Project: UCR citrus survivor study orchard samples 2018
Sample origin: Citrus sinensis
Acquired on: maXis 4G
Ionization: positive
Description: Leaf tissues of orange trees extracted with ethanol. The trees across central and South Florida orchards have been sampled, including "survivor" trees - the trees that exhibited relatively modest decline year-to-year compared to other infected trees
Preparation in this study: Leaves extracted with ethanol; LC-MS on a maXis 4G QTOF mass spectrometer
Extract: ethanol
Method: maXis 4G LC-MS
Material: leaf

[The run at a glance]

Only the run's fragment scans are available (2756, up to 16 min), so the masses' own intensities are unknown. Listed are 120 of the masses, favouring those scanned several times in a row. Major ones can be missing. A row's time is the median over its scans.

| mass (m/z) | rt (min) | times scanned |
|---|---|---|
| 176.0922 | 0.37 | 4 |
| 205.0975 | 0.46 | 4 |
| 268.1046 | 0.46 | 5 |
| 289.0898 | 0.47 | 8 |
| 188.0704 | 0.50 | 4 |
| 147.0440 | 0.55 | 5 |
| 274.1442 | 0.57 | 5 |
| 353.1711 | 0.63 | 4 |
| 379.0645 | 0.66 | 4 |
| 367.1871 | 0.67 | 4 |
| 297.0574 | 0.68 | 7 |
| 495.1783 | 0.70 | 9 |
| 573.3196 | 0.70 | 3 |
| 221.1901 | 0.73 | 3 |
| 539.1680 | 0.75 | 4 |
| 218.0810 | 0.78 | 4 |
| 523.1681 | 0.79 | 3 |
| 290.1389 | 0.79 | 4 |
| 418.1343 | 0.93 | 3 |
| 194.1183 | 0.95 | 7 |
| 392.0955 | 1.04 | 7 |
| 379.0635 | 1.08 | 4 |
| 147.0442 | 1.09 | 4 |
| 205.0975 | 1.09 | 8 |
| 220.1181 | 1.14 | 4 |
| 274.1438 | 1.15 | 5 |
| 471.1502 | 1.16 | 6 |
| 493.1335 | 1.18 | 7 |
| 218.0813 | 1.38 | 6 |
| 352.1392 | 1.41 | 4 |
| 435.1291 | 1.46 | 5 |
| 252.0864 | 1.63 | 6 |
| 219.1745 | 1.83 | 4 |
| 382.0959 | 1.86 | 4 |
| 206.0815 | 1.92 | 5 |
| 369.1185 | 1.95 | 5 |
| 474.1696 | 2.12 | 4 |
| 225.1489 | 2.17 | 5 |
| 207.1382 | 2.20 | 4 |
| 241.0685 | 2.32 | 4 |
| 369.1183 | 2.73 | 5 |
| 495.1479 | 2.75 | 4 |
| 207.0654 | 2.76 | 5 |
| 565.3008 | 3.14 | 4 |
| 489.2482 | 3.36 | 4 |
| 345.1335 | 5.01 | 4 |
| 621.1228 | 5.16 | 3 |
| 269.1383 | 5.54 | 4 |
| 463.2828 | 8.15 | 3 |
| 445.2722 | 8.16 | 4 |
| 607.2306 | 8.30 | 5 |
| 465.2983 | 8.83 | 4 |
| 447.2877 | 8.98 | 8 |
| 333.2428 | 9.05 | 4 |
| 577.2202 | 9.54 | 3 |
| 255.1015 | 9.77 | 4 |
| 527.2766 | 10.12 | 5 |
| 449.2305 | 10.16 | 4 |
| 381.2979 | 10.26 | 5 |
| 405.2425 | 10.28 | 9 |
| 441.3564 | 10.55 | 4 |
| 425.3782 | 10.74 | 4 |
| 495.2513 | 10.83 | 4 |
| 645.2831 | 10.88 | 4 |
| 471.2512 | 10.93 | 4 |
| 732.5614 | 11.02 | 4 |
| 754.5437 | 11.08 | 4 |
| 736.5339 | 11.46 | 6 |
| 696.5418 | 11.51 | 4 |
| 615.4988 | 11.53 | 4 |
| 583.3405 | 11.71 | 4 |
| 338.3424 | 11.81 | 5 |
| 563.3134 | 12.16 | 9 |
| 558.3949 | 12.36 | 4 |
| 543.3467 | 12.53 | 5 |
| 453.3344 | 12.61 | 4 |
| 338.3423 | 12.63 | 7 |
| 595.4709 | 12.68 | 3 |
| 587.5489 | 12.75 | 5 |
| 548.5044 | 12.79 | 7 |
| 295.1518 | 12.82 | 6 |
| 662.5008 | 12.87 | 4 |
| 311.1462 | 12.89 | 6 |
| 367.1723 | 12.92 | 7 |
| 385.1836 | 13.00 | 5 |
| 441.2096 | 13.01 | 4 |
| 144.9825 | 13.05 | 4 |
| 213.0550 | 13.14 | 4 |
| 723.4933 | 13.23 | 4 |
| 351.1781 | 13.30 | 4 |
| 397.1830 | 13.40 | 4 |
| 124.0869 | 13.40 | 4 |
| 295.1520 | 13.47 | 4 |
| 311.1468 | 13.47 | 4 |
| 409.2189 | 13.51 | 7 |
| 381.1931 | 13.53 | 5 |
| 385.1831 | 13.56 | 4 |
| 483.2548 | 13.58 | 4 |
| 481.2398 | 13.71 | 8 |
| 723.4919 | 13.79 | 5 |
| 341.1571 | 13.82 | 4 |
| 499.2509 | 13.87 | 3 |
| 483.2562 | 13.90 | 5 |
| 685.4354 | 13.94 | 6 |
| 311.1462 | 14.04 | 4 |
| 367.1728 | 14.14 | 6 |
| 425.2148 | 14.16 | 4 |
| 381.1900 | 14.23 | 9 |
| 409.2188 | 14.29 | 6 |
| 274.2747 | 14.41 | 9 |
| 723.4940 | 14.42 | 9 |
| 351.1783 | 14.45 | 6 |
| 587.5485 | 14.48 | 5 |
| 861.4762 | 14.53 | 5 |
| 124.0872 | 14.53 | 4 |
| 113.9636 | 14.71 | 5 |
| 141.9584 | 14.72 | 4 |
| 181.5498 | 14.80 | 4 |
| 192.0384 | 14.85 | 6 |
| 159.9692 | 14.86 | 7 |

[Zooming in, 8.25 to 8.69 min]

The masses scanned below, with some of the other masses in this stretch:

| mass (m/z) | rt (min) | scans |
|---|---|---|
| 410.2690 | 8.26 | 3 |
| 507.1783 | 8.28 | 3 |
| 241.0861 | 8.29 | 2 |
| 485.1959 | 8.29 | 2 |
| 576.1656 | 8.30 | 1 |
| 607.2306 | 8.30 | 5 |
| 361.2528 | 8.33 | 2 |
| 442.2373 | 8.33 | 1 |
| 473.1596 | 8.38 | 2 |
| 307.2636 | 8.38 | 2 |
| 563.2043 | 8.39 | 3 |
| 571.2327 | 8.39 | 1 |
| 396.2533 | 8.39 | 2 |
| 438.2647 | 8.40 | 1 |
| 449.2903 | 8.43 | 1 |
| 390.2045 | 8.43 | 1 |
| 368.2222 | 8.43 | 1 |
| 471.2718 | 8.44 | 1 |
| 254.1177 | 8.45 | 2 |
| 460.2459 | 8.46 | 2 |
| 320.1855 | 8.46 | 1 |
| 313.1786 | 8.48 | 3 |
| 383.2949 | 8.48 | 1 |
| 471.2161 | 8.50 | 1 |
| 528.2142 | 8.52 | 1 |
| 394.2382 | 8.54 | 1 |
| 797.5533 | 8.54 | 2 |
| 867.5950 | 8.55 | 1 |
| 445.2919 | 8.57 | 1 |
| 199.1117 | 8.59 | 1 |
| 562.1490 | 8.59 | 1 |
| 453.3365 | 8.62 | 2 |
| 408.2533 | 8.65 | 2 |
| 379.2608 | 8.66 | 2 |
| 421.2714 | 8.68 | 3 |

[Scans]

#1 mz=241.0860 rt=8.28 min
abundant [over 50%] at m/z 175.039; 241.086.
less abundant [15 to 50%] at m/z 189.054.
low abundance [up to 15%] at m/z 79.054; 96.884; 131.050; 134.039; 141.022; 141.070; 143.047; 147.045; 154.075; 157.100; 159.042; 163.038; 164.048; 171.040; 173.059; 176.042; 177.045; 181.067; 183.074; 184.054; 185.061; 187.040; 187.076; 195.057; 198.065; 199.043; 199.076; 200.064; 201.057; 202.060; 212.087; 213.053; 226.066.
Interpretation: Best ion formula, uncertain: C15H13O3+. May be an in-source fragment.
Assigned peaks: 241.086: C15H13O3+ (precursor); 199.076: C13H11O2+ (loss of C2H2O); 189.054: C11H9O3+ (loss of C4H4); 187.076: C12H11O2+ (loss of C3H2O); 185.061: C12H9O2+ (loss of C3H4O); 175.039: C10H7O3+ (loss of C5H6); 173.059: C11H9O2+ (loss of C4H4O); 147.045: C9H7O2+ (loss of C6H6O); 141.070: C11H9+; 131.050: C9H7O+; 79.054: C6H7+

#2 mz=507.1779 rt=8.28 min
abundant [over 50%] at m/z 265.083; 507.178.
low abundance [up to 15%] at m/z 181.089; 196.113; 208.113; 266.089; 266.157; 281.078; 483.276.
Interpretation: Best ion formula, uncertain: C30H28NaO6+. This scan alone may not settle the call.
Assigned peaks: 507.178: C30H28NaO6+ (precursor); 281.078: C15H14NaO4+; 265.083: C15H14NaO3+

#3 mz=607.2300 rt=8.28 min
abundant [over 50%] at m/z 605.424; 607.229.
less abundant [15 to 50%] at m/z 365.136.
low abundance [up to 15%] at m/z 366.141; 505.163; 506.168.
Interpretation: Best ion formula, uncertain: C35H36NaO8+.

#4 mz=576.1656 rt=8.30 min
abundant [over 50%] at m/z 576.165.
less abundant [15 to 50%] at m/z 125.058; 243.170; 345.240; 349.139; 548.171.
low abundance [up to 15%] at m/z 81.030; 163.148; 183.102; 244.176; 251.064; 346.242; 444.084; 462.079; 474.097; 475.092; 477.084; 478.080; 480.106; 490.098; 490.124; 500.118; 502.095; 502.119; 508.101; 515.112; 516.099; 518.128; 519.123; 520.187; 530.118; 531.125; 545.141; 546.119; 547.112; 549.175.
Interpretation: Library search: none. No formula scored well. Precursor loses CO to 548.171. By mass alone: 163.148 C12H19+.

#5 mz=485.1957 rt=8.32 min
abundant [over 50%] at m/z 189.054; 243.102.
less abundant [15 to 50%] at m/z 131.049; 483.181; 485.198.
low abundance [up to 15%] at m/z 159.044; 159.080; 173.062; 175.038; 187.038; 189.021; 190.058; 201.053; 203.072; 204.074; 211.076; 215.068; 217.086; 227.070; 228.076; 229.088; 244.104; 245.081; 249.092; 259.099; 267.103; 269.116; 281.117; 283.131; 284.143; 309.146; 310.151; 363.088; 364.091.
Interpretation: Best ion formula, uncertain: C30H29O6+. Class: Coumarins and derivatives.
Assigned peaks: 485.198: C30H29O6+ (precursor); 363.088: C21H15O6+; 281.117: C18H17O3+; 267.103: C17H15O3+; 245.081: C14H13O4+; 243.102: C15H15O3+; 217.086: C13H13O3+; 211.076: C14H11O2+; 189.054: C11H9O3+; 187.038: C11H7O3+; 159.080: C11H11O+; 131.049: C9H7O+

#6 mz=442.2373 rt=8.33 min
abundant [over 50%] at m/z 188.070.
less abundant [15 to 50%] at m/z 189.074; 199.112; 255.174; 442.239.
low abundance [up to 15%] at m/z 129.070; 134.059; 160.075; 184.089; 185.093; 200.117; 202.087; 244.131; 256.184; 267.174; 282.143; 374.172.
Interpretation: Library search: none. Formula candidates: C21H36N3O5S+ 0.16. By mass alone: 129.070 C10H9+.

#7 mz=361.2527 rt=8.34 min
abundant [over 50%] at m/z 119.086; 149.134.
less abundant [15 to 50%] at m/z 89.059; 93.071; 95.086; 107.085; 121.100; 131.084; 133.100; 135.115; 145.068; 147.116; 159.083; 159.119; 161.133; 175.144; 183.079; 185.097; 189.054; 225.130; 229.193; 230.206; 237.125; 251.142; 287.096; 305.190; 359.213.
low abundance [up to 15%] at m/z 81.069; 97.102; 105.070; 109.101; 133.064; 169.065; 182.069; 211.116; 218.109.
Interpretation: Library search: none. No formula scored well. Precursor loses C4H8 to 305.190. By mass alone: 147.116 C11H15+, 119.086 C9H11+, 109.101 C8H13+, 107.085 C8H11+, 105.070 C8H9+, 97.102 C7H13+, 95.086 C7H11+, 93.071 C7H9+.

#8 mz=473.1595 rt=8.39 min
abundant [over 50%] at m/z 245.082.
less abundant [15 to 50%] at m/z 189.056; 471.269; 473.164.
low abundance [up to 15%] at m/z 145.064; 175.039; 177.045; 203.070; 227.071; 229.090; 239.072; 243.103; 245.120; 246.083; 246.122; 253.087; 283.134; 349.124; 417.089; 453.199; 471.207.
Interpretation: Best ion formula, uncertain: C28H25O7+.
Assigned peaks: 473.164: C28H25O7+ (precursor); 283.134: C18H19O3+; 245.082: C14H13O4+; 203.070: C12H11O3+; 175.039: C10H7O3+

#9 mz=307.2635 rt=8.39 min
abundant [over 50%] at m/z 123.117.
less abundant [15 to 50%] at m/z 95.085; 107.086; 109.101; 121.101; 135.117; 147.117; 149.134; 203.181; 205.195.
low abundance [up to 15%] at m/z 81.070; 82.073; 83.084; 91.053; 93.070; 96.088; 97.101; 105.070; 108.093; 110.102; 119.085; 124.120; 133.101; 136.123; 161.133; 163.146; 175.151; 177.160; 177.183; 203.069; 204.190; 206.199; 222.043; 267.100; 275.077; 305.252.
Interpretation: The ion is C20H35O2+.
Assigned peaks: 205.195: C15H25+; 161.133: C12H17+; 147.117: C11H15+; 135.117: C10H15+; 133.101: C10H13+; 123.117: C9H15+; 121.101: C9H13+; 119.085: C9H11+; 109.101: C8H13+; 107.086: C8H11+; 105.070: C8H9+; 97.101: C7H13+; 95.085: C7H11+; 93.070: C7H9+; 81.070: C6H9+

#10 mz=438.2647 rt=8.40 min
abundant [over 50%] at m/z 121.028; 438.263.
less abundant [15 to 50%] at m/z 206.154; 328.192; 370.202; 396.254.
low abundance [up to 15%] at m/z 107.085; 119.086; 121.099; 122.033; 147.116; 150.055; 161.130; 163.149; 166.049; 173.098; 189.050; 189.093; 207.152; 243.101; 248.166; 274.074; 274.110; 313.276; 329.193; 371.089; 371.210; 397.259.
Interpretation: Best ion formula, uncertain: C27H36NO4+.
Assigned peaks: 438.263: C27H36NO4+ (precursor); 396.254: C25H34NO3+ (loss of C2H2O); 370.202: C22H28NO4+ (loss of C5H8); 328.192: C20H26NO3+; 206.154: C13H20NO+; 150.055: C8H8NO2+; 121.028: C7H5O2+; 107.085: C8H11+

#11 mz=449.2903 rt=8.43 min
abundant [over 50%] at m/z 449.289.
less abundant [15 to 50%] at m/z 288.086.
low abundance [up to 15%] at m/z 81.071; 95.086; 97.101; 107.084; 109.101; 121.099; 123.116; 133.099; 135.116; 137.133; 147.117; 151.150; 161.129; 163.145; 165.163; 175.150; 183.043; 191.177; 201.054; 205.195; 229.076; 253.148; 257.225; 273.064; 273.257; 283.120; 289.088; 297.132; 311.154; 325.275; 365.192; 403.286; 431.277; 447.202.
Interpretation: Best ion formula, uncertain: C26H41O6+.

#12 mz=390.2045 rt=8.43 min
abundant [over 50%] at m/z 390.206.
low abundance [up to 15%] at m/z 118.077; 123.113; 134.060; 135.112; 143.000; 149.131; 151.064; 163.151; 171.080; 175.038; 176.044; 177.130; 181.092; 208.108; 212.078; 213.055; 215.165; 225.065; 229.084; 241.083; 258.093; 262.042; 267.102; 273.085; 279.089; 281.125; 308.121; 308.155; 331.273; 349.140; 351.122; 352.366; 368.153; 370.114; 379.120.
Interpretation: The ion is C23H29NNaO3+. This ion alone may not settle the call.

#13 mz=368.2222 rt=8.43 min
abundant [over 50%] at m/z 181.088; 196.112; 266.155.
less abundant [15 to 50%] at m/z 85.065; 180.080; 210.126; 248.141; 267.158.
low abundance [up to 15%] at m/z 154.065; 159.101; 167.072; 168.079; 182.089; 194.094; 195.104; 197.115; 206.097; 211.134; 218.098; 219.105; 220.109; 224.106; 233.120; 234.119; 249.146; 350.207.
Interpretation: The ion is C23H30NO3+.
Assigned peaks: 266.155: C18H20NO+; 248.141: C15H20O3+•; 210.126: C12H18O3+•; 206.097: C15H12N+; 196.112: C14H14N+; 195.104: C14H13N+•; 181.088: C13H11N+•; 180.080: C13H10N+; 159.101: C8H15O3+; 85.065: C5H9O+

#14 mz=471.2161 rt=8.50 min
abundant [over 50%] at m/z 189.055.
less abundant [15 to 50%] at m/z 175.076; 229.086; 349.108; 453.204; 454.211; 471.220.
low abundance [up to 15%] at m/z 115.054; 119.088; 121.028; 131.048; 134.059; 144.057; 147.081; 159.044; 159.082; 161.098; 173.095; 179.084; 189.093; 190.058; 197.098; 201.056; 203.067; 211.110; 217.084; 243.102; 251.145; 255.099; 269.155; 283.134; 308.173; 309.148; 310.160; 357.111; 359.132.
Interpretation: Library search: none. No formula scored well. Precursor loses H2O to 453.204. By mass alone: 115.054 C9H7+.

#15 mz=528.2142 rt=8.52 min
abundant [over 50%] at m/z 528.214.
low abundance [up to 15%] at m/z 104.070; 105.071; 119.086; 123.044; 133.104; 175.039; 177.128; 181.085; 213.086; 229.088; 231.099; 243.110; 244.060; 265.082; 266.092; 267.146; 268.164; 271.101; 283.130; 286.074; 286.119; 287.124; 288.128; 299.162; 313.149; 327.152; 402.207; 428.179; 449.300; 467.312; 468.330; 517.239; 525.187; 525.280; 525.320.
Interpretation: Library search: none. No formula scored well. By mass alone: 119.086 C9H11+, 104.070 C4H10NO2+.

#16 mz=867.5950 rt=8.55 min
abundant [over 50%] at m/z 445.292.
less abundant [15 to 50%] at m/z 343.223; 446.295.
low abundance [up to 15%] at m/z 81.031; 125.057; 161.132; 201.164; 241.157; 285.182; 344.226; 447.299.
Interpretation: The ion is C50H84NaO10+.
Assigned peaks: 445.292: C25H42NaO5+; 343.223: C20H32NaO3+; 285.182: C17H26NaO2+; 241.157: C15H22NaO+; 201.164: C15H21+; 161.132: C12H17+; 125.057: C5H10NaO2+; 81.031: C3H6NaO+

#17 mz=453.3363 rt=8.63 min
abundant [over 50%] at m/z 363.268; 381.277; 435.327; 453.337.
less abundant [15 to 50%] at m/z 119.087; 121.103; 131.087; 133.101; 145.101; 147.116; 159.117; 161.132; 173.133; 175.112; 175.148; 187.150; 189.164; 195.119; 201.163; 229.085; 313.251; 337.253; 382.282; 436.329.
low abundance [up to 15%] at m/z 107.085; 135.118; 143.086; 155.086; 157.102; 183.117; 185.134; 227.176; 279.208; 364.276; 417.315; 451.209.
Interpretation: The ion is C30H45O3+.
Assigned peaks: 453.337: C30H45O3+ (precursor); 435.327: C30H43O2+ (loss of H2O); 417.315: C30H41O+ (loss of 2 H2O); 381.277: C26H37O2+ (loss of C4H8O); 364.276: C26H36O+•; 363.268: C26H35O+ (loss of C4H10O2); 337.253: C24H33O+; 229.085: C14H13O3+; 201.163: C15H21+; 189.164: C14H21+; 183.117: C14H15+; 175.148: C13H19+; 175.112: C12H15O+; 173.133: C13H17+; 161.132: C12H17+; 159.117: C12H15+; 157.102: C12H13+; 155.086: C12H11+; 145.101: C11H13+; 143.086: C11H11+; 133.101: C10H13+; 107.085: C8H11+

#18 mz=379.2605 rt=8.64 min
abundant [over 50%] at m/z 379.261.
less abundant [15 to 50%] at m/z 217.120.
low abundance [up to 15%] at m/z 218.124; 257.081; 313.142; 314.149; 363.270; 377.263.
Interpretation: The ion is C24H36NaO2+. This ion alone may not settle the call.
Assigned peaks: 379.261: C24H36NaO2+ (precursor); 217.120: C12H18NaO2+

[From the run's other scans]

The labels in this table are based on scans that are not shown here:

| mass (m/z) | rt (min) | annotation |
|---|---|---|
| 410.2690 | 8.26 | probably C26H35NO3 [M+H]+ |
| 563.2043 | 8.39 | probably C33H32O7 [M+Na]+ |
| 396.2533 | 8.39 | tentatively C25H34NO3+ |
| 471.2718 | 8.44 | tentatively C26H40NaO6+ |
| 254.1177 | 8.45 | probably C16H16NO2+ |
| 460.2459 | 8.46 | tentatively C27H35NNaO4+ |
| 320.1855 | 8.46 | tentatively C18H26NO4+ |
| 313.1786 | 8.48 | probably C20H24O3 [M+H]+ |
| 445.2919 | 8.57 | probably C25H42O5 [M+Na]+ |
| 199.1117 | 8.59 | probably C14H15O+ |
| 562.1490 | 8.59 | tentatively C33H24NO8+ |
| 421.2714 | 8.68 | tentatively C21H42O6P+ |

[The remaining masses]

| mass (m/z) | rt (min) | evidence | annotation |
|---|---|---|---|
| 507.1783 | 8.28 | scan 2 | tentatively C30H28NaO6+ |
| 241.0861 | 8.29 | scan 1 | tentatively C15H13O3+ |
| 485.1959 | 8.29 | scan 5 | tentatively C30H29O6+ |
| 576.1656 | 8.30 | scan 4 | unknown |
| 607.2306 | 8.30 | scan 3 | tentatively C35H36NaO8+ |
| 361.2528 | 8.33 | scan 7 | unknown |
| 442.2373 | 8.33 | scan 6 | unknown |
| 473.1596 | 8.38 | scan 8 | tentatively C28H25O7+ |
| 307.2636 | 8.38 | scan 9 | C20H35O2+ |
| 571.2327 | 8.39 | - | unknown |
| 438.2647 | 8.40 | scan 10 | tentatively C27H36NO4+ |
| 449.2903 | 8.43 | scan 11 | tentatively C26H41O6+ |
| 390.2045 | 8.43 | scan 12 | probably C23H29NNaO3+ |
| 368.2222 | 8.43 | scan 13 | C23H30NO3+ |
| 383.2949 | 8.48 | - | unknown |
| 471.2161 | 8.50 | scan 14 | unknown |
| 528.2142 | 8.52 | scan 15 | unknown |
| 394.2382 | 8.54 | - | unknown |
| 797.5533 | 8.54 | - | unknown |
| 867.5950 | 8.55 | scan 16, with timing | probably [2M+Na]+ of the molecule that gives 445.2919 (C25H42O5) |
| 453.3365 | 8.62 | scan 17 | C30H45O3+ |
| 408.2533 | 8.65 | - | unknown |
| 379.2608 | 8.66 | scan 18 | probably C24H36NaO2+ |

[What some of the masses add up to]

- At 8.57 min, 2 masses probably come from one molecule, C25H42O5: 445.2919 [M+Na]+ and 867.5950 [2M+Na]+.